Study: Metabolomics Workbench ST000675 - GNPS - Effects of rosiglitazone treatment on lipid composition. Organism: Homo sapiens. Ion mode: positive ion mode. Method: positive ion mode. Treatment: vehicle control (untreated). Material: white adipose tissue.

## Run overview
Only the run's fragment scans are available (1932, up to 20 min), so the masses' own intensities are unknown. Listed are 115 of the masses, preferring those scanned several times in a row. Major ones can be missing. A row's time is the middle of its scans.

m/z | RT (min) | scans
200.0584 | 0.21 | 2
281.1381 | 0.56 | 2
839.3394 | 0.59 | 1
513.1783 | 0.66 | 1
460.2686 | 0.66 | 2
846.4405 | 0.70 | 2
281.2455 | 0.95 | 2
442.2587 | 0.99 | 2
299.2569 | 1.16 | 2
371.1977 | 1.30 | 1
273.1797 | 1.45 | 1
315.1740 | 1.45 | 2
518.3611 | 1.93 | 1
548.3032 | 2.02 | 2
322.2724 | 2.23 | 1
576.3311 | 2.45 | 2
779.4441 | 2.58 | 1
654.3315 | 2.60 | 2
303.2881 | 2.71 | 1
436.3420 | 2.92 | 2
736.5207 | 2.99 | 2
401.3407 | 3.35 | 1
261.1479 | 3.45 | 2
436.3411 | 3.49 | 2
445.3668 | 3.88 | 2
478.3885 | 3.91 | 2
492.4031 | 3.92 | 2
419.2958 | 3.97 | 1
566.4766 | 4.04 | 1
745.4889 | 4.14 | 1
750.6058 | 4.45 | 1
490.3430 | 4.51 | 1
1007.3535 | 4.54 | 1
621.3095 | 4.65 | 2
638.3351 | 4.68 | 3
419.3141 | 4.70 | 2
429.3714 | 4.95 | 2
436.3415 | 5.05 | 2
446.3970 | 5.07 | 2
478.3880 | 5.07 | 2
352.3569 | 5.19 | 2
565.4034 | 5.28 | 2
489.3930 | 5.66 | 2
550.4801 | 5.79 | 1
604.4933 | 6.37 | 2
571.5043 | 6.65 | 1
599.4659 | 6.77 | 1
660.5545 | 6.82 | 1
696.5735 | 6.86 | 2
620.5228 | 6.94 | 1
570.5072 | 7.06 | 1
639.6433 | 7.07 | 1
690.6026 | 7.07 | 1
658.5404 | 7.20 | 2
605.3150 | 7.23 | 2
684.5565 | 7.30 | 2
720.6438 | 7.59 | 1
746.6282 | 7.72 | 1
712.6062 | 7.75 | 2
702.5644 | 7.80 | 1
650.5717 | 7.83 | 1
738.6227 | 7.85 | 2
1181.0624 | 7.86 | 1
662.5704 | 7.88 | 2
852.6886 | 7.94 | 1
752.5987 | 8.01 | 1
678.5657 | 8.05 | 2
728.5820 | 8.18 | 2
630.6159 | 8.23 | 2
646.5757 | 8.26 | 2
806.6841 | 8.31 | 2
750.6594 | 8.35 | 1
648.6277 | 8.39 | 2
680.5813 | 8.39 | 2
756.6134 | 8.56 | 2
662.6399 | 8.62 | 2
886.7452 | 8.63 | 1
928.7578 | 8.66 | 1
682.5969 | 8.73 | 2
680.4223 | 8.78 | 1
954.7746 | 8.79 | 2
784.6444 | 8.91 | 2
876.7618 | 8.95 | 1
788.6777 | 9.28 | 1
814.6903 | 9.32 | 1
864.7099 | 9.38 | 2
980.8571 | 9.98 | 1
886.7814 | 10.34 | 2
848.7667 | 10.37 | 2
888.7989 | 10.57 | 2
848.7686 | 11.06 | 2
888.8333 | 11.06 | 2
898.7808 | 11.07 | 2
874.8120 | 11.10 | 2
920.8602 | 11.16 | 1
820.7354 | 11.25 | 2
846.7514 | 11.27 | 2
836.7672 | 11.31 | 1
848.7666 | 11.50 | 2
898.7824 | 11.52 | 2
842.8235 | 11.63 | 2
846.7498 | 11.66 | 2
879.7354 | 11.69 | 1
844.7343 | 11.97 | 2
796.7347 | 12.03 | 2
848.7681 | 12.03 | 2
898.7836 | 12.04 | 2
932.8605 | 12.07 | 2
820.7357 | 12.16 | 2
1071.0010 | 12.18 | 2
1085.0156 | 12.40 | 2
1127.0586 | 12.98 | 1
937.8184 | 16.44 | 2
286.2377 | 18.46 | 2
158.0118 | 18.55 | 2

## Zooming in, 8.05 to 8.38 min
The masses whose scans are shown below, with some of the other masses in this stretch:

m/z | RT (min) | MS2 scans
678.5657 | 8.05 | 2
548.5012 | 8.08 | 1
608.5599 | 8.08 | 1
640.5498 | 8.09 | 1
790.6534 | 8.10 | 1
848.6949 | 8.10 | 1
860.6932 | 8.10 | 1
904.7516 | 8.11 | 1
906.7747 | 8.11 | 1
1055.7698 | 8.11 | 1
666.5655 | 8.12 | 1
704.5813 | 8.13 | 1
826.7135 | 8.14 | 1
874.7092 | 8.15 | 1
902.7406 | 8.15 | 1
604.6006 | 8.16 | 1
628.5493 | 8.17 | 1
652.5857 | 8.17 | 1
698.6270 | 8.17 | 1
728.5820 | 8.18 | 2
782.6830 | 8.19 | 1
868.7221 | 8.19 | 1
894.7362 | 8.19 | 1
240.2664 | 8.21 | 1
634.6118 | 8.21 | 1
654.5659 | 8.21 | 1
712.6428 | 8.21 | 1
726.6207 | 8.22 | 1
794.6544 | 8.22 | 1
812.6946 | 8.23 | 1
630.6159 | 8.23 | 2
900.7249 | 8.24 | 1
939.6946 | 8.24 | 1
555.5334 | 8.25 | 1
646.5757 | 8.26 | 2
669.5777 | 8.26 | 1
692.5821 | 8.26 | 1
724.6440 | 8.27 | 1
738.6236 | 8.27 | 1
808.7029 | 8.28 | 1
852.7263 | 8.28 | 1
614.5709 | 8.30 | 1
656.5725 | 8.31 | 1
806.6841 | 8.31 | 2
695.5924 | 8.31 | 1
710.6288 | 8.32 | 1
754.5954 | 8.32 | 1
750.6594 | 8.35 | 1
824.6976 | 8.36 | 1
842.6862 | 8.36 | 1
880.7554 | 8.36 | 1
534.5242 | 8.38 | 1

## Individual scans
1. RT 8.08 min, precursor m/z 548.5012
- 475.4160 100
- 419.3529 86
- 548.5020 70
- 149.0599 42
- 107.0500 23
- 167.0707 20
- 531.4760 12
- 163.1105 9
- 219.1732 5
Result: The ion is C35H66NO3+. Likely class: Fatty Acyls.
Assigned peaks: 107.0500: C7H7O+; 149.0599: C9H9O2+; 167.0707: C9H11O3+; 219.1732: C15H23O+; 419.3529: C27H47O3+; 475.4160: C31H55O3+ (loss of C4H11N); 531.4760: C35H63O3+ (loss of NH3); 548.5020: precursor

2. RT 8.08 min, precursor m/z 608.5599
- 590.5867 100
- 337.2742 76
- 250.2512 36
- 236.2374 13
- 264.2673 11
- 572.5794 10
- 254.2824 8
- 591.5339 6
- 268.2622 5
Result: The ion is C38H74NO4+. Likely class: Glycerolipids.
Assigned peaks: 236.2374: C16H30N+; 250.2512: C17H32N+; 254.2824: C17H36N+; 264.2673: C18H34N+; 268.2622: C17H34NO+; 337.2742: C21H37O3+; 591.5339: C38H71O4+ (loss of NH3)

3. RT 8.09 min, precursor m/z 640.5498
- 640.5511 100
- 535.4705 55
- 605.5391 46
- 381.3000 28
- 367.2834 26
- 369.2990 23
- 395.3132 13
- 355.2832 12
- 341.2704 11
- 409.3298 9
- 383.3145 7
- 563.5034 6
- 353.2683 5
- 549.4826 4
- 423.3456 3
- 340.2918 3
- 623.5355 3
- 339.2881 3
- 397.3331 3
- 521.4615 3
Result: Best ion formula, uncertain: C38H74NO6+.
Assigned peaks: 339.2881: C21H39O3+; 341.2704: C20H37O4+; 353.2683: C21H37O4+; 355.2832: C21H39O4+; 367.2834: C22H39O4+; 369.2990: C22H41O4+; 381.3000: C23H41O4+; 383.3145: C23H43O4+; 395.3132: C24H43O4+; 397.3331: C24H45O4+; 409.3298: C25H45O4+; 423.3456: C26H47O4+; 535.4705: C34H63O4+; 563.5034: C36H67O4+ (loss of C2H7NO2); 605.5391: C38H71NO4+•; 640.5511: precursor

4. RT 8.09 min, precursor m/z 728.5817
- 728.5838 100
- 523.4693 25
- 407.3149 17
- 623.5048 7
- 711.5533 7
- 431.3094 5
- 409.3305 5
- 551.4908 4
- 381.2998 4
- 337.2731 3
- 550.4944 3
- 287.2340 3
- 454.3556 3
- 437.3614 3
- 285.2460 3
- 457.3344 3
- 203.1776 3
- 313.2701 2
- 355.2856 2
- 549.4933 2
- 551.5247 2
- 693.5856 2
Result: C45H78NO6+; most likely C45H74O6 as [M+NH4]+. No structure assigned. This scan alone may not settle the call.
Assigned peaks: 285.2460: C20H31N+•; 337.2731: C21H37O3+; 355.2856: C21H39O4+; 381.2998: C23H41O4+; 407.3149: C25H43O4+; 409.3305: C25H45O4+; 437.3614: C27H49O4+; 454.3556: C26H48NO5+; 457.3344: C29H45O4+; 523.4693: C33H63O4+; 623.5048: C41H67O4+; 711.5533: C45H75O6+ (loss of NH3); 728.5838: precursor

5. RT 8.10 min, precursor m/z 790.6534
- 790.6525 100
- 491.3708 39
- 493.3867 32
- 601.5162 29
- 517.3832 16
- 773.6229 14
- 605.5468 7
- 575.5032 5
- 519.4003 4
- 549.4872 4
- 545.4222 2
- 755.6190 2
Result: Best ion formula, uncertain: C48H88NO7+.
Assigned peaks: 491.3708: C30H51O5+; 493.3867: C30H53O5+; 545.4222: C34H57O5+; 549.4872: C35H65O4+; 575.5032: C37H67O4+; 601.5162: C39H69O4+; 605.5468: C39H73O4+; 755.6190: C48H83O6+ (loss of H2O + NH3); 790.6525: precursor

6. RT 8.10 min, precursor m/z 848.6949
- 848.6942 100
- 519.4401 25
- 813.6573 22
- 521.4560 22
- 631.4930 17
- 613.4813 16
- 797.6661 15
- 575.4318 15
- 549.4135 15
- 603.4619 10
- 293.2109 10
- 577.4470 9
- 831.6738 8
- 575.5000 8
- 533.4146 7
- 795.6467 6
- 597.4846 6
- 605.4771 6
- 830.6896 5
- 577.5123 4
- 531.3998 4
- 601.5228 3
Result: Best ion formula, uncertain: C51H94NO8+.
Assigned peaks: 293.2109: C18H29O3+; 519.4401: C33H59O4+; 521.4560: C33H61O4+; 549.4135: C33H57O6+; 575.4318: C35H59O6+; 575.5000: C37H67O4+; 577.4470: C35H61O6+; 601.5228: C39H69O4+; 603.4619: C37H63O6+; 605.4771: C37H65O6+; 631.4930: C39H67O6+; 795.6467: C51H87O6+ (loss of 2 H2O + NH3); 813.6573: C51H89O7+ (loss of H2O + NH3); 830.6896: C51H92NO7+ (loss of H2O); 831.6738: C51H91O8+ (loss of NH3); 848.6942: precursor

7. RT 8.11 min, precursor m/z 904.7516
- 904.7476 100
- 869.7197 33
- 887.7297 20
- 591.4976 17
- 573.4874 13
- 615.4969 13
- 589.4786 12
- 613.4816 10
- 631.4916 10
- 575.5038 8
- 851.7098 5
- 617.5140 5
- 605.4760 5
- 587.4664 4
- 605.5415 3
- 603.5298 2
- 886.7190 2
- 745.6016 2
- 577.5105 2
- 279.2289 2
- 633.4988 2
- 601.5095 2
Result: Mass differences fit NH3 to 887.7297, H2O + NH3 to 869.7197.

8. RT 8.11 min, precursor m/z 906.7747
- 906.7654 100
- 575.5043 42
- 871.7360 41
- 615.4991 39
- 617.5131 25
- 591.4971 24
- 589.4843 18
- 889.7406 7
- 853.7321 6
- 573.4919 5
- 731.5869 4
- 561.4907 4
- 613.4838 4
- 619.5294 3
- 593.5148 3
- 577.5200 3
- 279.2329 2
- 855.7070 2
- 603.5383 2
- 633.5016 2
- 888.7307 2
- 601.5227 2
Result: Mass differences fit H2O + NH3 to 871.7360. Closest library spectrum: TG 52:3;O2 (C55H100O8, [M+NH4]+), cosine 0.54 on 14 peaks; too weak to name it. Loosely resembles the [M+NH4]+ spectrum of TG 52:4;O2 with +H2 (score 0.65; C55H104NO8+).

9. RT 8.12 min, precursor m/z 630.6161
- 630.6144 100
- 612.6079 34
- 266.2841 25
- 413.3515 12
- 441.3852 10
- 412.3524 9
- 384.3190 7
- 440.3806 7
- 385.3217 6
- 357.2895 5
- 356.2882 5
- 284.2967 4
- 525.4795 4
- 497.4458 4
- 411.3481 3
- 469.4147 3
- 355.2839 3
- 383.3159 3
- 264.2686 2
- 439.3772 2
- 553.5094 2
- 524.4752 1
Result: [M+H]+ of C42H79NO2; probably N-(3-hydroxyoctadec-4-en-2-yl)tetracosa-2,4-dienamide, CCCCCCCCCCCCCC=CC(O)C(C)NC(=O)C=CC=CCCCCCCCCCCCCCCCCCCC or a near isomer.

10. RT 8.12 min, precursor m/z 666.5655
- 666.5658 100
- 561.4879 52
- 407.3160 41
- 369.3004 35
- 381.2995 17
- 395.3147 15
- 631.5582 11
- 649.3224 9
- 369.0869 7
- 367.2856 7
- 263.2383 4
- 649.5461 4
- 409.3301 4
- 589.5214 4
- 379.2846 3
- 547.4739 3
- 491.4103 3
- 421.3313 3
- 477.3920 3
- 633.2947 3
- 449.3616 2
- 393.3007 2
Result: Best ion formula, uncertain: C40H76NO6+.
Assigned peaks: 263.2383: C18H31O+; 367.2856: C22H39O4+; 369.3004: C22H41O4+; 379.2846: C23H39O4+; 381.2995: C23H41O4+; 393.3007: C24H41O4+; 395.3147: C24H43O4+; 407.3160: C25H43O4+; 409.3301: C25H45O4+; 421.3313: C26H45O4+; 449.3616: C28H49O4+; 477.3920: C30H53O4+; 491.4103: C31H55O4+; 547.4739: C35H63O4+; 561.4879: C36H65O4+; 589.5214: C38H69O4+ (loss of C2H7NO2); 631.5582: C40H73NO4+•; 666.5658: precursor

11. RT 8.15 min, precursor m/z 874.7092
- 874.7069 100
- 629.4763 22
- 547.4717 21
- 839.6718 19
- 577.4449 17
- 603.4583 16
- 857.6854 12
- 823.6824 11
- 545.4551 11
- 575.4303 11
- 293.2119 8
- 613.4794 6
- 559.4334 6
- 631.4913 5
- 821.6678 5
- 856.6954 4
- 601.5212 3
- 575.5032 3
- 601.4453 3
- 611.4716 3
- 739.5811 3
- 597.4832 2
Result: Best ion formula, uncertain: C53H96NO8+.
Assigned peaks: 293.2119: C18H29O3+; 545.4551: C35H61O4+; 547.4717: C35H63O4+; 559.4334: C35H59O5+; 575.4303: C35H59O6+; 575.5032: C37H67O4+; 577.4449: C35H61O6+; 597.4832: C39H65O4+; 601.4453: C37H61O6+; 601.5212: C39H69O4+; 603.4583: C37H63O6+; 611.4716: C35H65NO7+•; 613.4794: C39H65O5+; 629.4763: C39H65O6+; 631.4913: C39H67O6+; 821.6678: C53H89O6+ (loss of 2 H2O + NH3); 839.6718: C53H91O7+ (loss of H2O + NH3); 857.6854: C53H93O8+ (loss of NH3); 874.7069: precursor

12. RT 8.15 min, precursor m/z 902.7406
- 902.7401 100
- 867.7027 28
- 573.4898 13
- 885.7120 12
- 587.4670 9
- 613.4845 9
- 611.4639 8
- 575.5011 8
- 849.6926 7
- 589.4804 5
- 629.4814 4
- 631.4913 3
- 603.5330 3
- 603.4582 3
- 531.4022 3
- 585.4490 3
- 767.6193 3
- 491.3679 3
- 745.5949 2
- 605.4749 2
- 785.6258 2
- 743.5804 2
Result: Best ion formula, uncertain: C55H100NO8+.
Assigned peaks: 491.3679: C37H47+; 531.4022: C33H55O5+; 573.4898: C37H65O4+; 575.5011: C37H67O4+; 585.4490: C37H61O5+; 587.4670: C37H63O5+; 589.4804: C37H65O5+; 603.4582: C37H63O6+; 603.5330: C39H71O4+; 605.4749: C37H65O6+; 613.4845: C39H65O5+; 629.4814: C39H65O6+; 631.4913: C39H67O6+; 743.5804: C46H79O7+; 745.5949: C46H81O7+; 785.6258: C49H85O7+; 849.6926: C55H93O6+ (loss of 2 H2O + NH3); 867.7027: C55H95O7+ (loss of H2O + NH3); 885.7120: C55H97O8+ (loss of NH3); 902.7401: precursor

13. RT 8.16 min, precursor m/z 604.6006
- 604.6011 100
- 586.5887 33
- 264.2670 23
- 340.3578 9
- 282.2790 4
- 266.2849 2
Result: ceramide; Cer 18:1;O2/22:0; C40H79NO3; [M+H-H2O]+.
Assigned peaks: 264.2670: C18H34N+; 266.2849: C18H36N+; 282.2790: C18H36NO+; 340.3578: C22H46NO+; 586.5887: C40H76NO+ (loss of H2O); 604.6011: precursor

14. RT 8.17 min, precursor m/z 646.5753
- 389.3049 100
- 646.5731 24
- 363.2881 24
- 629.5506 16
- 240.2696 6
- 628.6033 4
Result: Best ion formula, uncertain: C41H76NO4+.
Assigned peaks: 240.2696: C16H34N+; 363.2881: C23H39O3+; 389.3049: C25H41O3+; 629.5506: C41H73O4+ (loss of NH3); 646.5731: precursor

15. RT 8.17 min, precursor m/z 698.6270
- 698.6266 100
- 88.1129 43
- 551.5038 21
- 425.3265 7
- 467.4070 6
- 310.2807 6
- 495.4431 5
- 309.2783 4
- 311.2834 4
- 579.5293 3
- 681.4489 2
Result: Best ion formula, uncertain: C42H84NO6+.
Assigned peaks: 309.2783: C20H37O2+; 467.4070: C29H55O4+; 495.4431: C31H59O4+; 551.5038: C35H67O4+; 698.6266: precursor

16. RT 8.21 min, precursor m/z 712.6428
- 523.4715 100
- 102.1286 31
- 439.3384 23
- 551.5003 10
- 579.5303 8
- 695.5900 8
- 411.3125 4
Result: The ion is C43H86NO6+.
Assigned peaks: 523.4715: C33H63O4+; 551.5003: C35H67O4+; 579.5303: C37H71O4+

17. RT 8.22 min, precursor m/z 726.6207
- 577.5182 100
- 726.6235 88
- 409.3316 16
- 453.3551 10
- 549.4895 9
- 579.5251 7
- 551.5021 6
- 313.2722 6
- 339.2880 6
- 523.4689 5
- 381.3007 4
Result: The ion is C43H84NO7+. Likely class: Glycerolipids.
Assigned peaks: 313.2722: C19H37O3+; 339.2880: C21H39O3+; 381.3007: C23H41O4+; 409.3316: C25H45O4+; 453.3551: C27H49O5+; 523.4689: C33H63O4+; 549.4895: C35H65O4+; 551.5021: C35H67O4+; 577.5182: C37H69O4+; 726.6235: precursor

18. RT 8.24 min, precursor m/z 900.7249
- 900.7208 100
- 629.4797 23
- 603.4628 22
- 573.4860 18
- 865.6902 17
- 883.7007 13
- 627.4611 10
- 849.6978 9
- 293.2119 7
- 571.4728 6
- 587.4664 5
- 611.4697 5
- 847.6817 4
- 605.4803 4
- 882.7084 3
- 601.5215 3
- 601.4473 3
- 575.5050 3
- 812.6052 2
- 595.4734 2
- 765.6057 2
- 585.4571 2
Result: Mass differences fit NH3 to 883.7007, H2O + NH3 to 865.6902. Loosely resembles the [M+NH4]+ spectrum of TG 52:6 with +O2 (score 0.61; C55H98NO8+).

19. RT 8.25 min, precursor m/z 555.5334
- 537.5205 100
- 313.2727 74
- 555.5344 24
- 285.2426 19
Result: The ion is C35H71O4+.
Assigned peaks: 285.2426: C17H33O3+; 313.2727: C19H37O3+; 537.5205: C35H69O3+ (loss of H2O); 555.5344: precursor

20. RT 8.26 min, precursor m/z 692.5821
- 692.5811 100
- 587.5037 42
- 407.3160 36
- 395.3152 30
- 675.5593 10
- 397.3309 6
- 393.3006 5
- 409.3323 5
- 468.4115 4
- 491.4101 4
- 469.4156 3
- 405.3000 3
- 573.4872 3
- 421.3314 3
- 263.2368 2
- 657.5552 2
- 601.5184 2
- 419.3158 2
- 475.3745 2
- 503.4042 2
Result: Lipid: TG 39:3 (C42H74O6, [M+NH4]+).
Assigned peaks: 263.2368: C18H31O+; 393.3006: C24H41O4+; 395.3152: C24H43O4+; 397.3309: C24H45O4+; 405.3000: C25H41O4+; 407.3160: C25H43O4+; 409.3323: C25H45O4+; 419.3158: C26H43O4+; 421.3314: C26H45O4+; 491.4101: C31H55O4+; 573.4872: C37H65O4+; 587.5037: C38H67O4+; 601.5184: C39H69O4+ (loss of C3H9NO2); 675.5593: C42H75O6+ (loss of NH3); 692.5811: precursor

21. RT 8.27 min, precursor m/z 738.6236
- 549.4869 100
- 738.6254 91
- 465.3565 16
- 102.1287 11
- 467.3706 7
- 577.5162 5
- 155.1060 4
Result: Ranked ion formulas (unconfirmed): C44H84NO7+, score 0.62. If right, neutral C44H83NO7, [M+H]+. Under C44H84NO7+: fragments: 577.5162 C37H69O4+, 549.4869 C35H65O4+, 467.3706 C28H51O5+, 465.3565 C28H49O5+, 155.1060 C9H15O2+, 102.1287 C6H16N+.

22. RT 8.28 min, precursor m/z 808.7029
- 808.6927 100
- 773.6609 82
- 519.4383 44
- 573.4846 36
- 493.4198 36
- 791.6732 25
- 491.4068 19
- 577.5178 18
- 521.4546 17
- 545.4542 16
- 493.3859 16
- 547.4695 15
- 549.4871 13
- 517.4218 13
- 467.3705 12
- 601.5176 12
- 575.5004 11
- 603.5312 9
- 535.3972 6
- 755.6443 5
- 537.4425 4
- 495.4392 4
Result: Best ion formula, uncertain: C49H94NO7+.
Assigned peaks: 467.3705: C28H51O5+; 491.4068: C31H55O4+; 493.3859: C30H53O5+; 495.4392: C31H59O4+; 519.4383: C33H59O4+; 521.4546: C33H61O4+; 547.4695: C35H63O4+; 549.4871: C35H65O4+; 575.5004: C37H67O4+; 577.5178: C37H69O4+; 603.5312: C39H71O4+; 773.6609: C49H89O6+ (loss of H2O + NH3); 791.6732: C49H91O7+ (loss of NH3)

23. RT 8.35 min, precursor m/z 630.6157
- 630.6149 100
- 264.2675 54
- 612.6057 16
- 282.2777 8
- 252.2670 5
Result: The ion is C42H80NO2+.
Assigned peaks: 252.2670: C17H34N+; 264.2675: C18H34N+; 282.2777: C18H36NO+; 612.6057: C42H78NO+ (loss of H2O); 630.6149: precursor

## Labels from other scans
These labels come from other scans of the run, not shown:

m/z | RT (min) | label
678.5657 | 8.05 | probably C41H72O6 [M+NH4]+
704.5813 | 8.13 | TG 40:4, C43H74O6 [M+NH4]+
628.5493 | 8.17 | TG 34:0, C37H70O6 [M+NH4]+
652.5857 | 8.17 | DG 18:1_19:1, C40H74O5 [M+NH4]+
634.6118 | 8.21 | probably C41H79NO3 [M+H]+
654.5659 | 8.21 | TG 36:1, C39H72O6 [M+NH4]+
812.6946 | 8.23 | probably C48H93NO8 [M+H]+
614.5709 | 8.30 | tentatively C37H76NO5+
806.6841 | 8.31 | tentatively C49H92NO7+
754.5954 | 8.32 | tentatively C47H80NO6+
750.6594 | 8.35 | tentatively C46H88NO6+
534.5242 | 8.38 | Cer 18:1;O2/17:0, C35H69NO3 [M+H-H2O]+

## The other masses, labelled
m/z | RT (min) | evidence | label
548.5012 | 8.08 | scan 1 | C35H66NO3+
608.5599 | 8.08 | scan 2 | C38H74NO4+
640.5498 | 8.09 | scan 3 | tentatively C38H74NO6+
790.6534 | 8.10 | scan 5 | tentatively C48H88NO7+
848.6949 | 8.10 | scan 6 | tentatively C51H94NO8+
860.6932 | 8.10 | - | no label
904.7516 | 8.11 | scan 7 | no label
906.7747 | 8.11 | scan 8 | no label
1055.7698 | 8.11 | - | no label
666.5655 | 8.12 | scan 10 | tentatively C40H76NO6+
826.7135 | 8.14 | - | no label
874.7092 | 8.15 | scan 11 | tentatively C53H96NO8+
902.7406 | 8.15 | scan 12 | tentatively C55H100NO8+
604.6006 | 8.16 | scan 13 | Cer 18:1;O2/22:0, C40H79NO3 [M+H-H2O]+
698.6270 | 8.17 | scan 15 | tentatively C42H84NO6+
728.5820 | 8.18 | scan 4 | probably C45H74O6 [M+NH4]+
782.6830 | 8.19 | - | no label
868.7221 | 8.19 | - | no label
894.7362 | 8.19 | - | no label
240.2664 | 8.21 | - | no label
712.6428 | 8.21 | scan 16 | C43H86NO6+
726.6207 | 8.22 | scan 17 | C43H84NO7+
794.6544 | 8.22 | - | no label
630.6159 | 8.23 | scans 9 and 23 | likely N-(3-hydroxyoctadec-4-en-2-yl)tetracosa-2,4-dienamide or an isomer, C42H79NO2 [M+H]+
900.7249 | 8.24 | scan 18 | no label
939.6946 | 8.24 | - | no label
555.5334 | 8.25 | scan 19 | C35H71O4+
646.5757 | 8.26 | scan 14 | tentatively C41H76NO4+
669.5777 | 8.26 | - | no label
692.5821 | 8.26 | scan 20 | TG 39:3, C42H74O6 [M+NH4]+
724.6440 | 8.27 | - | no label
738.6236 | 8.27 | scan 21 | no label
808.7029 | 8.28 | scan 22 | tentatively C49H94NO7+
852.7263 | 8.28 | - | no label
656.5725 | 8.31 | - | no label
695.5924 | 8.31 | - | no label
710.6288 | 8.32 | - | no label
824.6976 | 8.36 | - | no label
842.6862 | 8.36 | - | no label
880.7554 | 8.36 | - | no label